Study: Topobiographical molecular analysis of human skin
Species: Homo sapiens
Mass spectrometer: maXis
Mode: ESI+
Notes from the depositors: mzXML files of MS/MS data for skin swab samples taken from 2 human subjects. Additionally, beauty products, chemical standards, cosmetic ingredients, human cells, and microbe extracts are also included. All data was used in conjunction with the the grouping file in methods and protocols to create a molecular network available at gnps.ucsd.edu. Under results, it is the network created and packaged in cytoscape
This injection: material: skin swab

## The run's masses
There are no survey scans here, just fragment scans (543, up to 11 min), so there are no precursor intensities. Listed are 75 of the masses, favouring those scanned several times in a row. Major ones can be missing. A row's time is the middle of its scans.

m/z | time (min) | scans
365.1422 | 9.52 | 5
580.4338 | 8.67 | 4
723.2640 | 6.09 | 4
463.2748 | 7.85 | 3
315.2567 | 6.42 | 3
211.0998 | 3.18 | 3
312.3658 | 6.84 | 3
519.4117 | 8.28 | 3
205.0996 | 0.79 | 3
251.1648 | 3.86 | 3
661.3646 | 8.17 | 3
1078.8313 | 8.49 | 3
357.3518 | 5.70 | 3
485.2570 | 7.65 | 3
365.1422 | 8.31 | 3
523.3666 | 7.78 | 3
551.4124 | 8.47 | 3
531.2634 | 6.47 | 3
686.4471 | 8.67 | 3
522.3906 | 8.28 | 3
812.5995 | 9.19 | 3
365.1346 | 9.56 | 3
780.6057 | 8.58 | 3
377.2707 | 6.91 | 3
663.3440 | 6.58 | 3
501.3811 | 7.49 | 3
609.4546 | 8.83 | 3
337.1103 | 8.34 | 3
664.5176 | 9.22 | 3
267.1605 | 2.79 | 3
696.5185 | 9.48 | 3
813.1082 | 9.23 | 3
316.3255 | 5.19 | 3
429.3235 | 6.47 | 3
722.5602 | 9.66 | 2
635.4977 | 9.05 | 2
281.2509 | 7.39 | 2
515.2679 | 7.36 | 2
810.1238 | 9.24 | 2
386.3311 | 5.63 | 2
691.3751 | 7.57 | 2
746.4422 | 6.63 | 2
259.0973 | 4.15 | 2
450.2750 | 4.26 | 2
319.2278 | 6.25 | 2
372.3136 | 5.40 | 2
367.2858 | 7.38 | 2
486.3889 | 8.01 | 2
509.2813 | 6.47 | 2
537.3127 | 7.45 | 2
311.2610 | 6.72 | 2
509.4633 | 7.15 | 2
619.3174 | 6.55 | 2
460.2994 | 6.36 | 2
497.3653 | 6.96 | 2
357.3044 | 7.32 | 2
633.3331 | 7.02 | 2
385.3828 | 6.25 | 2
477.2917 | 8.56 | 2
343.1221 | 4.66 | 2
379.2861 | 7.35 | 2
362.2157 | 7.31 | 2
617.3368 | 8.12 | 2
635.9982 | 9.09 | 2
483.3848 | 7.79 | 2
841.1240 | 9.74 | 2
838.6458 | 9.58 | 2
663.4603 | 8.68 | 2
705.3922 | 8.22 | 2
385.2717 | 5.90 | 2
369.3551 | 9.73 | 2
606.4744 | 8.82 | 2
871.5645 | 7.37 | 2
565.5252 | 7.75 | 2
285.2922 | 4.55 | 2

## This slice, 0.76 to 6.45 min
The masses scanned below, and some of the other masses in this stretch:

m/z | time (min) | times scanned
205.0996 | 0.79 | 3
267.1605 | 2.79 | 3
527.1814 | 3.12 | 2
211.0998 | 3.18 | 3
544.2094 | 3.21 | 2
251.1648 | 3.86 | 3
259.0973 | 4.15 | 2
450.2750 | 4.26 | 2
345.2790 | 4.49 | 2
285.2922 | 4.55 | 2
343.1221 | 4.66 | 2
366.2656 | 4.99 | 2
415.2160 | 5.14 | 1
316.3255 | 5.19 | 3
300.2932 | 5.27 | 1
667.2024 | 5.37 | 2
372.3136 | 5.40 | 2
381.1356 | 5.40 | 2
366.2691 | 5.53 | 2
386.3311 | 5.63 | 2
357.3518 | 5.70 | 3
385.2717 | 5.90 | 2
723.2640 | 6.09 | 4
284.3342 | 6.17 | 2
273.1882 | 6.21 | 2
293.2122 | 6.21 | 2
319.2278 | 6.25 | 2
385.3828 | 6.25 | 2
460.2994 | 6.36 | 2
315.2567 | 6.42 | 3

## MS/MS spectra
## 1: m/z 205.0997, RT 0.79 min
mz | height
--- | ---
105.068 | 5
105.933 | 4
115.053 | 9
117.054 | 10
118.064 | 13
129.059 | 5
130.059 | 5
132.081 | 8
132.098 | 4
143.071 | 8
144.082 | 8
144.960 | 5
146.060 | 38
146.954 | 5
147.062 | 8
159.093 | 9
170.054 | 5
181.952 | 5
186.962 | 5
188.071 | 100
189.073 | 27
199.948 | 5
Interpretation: [M+H]+ of C11H12N2O2, probably Tryptophan, NC(Cc1c[nH]c2ccccc12)C(=O)O.
Peaks: 188.071 C11H10NO2+ | 159.093 C10H11N2+ tryptophan immonium | 146.060 C9H8NO+ | 132.081 C9H10N+ (piece *Cc1c[nH]c2ccccc12) | 118.064 C8H8N+ (piece *c1c[nH]c2ccccc12) | 115.053 C9H7+ | 105.068 C8H9+
Chance of each structure for C11H12N2O2 [M+H]+: Tryptophan, NC(Cc1c[nH]c2ccccc12)C(=O)O: 80% | something else: 20%

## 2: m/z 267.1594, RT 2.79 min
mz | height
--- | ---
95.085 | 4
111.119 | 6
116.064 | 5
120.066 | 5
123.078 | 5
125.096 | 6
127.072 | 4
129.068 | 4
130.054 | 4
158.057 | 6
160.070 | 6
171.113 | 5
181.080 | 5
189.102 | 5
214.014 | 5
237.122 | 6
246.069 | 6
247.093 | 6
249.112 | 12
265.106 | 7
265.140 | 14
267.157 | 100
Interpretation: Ion formula probably C15H23O4+. A better scan would help confirm this.

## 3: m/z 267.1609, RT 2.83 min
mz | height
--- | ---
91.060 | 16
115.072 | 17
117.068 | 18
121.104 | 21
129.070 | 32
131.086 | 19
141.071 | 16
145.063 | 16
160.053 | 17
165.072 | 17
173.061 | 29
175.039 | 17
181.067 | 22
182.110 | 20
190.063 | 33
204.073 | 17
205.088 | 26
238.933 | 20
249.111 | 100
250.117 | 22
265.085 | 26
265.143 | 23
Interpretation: Ion formula probably C15H23O4+. A better scan would help confirm this.

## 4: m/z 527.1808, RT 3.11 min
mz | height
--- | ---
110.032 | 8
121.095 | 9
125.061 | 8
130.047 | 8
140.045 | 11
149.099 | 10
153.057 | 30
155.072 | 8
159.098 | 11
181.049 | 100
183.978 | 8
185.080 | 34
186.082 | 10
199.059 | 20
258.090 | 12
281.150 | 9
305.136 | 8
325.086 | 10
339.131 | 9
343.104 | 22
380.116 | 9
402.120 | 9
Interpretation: Ion formula probably C24H31O13+. A better scan would help confirm this.
Peaks: 343.104 C15H19O9+ | 305.136 C17H21O5+ | 281.150 C19H21O2+ | 199.059 C9H11O5+ | 185.080 C9H13O4+ | 181.049 C9H9O4+
Chance of each structure for C24H30O13 [M+H]+: COc1cc(C(=O)OCC2OC(Oc3cc(OC)c(OC)c(OC)c3)C(O)C(O)C2O)cc(OC)c1O: 15% | something else: 85%

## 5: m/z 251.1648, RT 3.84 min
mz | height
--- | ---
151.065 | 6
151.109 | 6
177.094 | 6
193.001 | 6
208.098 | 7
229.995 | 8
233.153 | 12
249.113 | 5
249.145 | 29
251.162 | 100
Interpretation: Ion formula probably C15H23O3+. A better scan would help confirm this.

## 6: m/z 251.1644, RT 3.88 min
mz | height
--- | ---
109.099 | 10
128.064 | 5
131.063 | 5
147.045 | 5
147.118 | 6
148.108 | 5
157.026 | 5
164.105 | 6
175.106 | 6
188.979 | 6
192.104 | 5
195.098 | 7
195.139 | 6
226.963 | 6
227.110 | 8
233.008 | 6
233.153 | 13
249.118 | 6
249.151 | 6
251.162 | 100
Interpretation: Ion formula probably C15H23O3+.

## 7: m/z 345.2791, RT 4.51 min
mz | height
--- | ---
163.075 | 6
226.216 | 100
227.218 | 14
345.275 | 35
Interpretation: [M+H]+ of C18H36N2O4; a weak lead is CCCCCCCCCCCC(=O)NCCN(CCO)CC(=O)O or something close to it. Likely class: Carboxylic acids and derivatives.
Peaks: 345.275 C18H37N2O4+ precursor | 226.216 C14H28NO+ | 163.075 C10H11O2+

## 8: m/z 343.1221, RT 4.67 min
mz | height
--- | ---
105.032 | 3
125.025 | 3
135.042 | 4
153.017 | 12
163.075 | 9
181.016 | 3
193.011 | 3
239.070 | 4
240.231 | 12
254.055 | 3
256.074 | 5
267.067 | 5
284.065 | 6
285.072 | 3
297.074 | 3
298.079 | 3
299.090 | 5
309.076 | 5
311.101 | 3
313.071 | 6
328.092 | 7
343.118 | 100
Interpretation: Probably not a sample metabolite as such: calcium adduct ion, CaC18H23O4+.

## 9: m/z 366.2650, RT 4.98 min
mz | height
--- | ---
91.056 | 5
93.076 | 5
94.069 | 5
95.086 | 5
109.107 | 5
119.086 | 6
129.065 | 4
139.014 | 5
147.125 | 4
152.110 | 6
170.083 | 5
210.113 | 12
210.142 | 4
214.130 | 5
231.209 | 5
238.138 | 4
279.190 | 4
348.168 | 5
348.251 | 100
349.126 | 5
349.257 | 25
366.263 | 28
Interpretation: Ion formula probably C21H36NO4+.
Peaks: 366.263 C21H36NO4+ precursor | 348.251 C21H34NO3+ | 231.209 C17H27+ | 210.113 C11H16NO3+ | 119.086 C9H11+ | 95.086 C7H11+

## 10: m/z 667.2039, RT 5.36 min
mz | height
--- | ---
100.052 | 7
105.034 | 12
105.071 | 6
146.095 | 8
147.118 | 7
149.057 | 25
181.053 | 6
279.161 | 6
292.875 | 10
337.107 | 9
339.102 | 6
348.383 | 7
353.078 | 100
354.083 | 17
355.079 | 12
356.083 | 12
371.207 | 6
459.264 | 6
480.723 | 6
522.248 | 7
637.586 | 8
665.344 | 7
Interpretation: Ion formula probably C32H36NaO14+. A better scan would help confirm this.
Peaks: 279.161 C16H23O4+ | 147.118 C11H15+ | 105.071 C8H9+ | 105.034 C7H5O+

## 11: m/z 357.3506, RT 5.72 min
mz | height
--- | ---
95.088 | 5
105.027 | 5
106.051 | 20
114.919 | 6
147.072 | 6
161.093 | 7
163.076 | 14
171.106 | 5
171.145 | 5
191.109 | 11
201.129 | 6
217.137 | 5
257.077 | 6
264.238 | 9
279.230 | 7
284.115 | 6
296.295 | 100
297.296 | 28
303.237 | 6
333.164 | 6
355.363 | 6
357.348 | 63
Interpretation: C21H45N2O2+; most likely C21H44N2O2 as [M+H]+. No structure assigned. A better scan would help confirm this.
Peaks: 357.348 C21H45N2O2+ precursor | 296.295 C19H38NO+
Chance of each structure for C21H44N2O2 [M+H]+: 3-(hexadecanoylamino)-N,N-dimethylpropan-1-amine oxide, CCCCCCCCCCCCCCCC(=O)NCCC[N+](C)(C)[O-]: 44% | something else: 56%

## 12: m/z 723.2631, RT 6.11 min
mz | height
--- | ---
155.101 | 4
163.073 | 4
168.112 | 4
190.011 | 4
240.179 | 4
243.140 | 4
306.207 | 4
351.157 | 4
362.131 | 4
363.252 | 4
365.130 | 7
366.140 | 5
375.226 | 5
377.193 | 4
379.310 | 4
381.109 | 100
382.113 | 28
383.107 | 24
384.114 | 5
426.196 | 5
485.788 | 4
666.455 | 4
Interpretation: Ion formula probably C36H44NaO14+.

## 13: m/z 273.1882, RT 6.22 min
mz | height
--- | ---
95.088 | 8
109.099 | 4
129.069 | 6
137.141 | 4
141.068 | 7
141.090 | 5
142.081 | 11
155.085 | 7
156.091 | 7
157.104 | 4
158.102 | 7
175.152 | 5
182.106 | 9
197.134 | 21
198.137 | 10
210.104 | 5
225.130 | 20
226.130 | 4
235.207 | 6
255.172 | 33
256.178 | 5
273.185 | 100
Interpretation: Tentatively Galaxolidone, CC1COC(=O)c2cc3c(cc21)C(C)(C)C(C)C3(C)C (C18H24O2, [M+H]+).

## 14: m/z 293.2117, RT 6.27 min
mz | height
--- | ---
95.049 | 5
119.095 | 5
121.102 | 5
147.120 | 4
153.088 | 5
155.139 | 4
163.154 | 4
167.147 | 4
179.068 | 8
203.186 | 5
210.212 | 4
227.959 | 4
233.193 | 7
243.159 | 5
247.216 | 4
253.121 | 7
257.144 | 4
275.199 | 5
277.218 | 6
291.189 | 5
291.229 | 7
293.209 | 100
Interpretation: Ion formula probably C18H29O3+. A better scan would help confirm this.

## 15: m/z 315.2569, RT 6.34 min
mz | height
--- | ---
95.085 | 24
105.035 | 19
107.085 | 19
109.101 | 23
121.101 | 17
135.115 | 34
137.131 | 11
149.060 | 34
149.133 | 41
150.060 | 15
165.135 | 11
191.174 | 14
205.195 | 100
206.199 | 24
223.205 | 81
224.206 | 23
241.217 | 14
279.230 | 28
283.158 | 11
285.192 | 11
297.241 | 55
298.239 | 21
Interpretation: A weak lead: MG 15:1, C18H34O4, [M+H]+.
Peaks: 297.241 C18H33O3+ | 279.230 C18H31O2+ | 241.217 C15H29O2+ | 223.205 C15H27O+ | 205.195 C15H25+ | 149.133 C11H17+ | 137.131 C10H17+ | 135.115 C10H15+ | 121.101 C9H13+ | 109.101 C8H13+ | 107.085 C8H11+ | 95.085 C7H11+

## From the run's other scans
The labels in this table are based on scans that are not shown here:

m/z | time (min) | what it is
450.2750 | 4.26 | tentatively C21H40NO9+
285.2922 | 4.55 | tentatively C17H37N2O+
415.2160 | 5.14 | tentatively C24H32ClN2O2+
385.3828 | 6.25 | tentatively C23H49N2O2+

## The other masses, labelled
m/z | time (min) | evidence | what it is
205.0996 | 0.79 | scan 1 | likely Tryptophan, C11H12N2O2 [M+H]+
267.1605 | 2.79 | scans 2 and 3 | tentatively C15H23O4+
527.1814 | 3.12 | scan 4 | tentatively C24H31O13+
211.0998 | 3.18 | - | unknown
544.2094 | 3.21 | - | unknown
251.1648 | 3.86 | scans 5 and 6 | tentatively C15H23O3+
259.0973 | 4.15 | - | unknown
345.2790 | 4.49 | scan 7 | tentatively CCCCCCCCCCCC(=O)NCCN(CCO)CC(=O)O or an isomer, C18H36N2O4 [M+H]+, usually a lab contaminant
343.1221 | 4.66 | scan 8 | probably a calcium adduct ion
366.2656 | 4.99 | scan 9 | tentatively C21H36NO4+
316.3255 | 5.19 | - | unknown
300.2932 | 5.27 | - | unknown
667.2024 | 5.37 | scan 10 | tentatively C32H36NaO14+
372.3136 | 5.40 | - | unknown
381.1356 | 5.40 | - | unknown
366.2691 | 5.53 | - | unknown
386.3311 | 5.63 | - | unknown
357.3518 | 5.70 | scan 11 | probably C21H44N2O2 [M+H]+
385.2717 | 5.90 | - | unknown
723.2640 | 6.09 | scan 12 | tentatively C36H44NaO14+
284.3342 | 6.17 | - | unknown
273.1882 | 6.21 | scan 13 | tentatively Galaxolidone, C18H24O2 [M+H]+, usually a lab contaminant
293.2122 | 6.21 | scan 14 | tentatively C18H29O3+
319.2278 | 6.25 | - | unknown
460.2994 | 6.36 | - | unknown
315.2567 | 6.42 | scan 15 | tentatively MG 15:1, C18H34O4 [M+H]+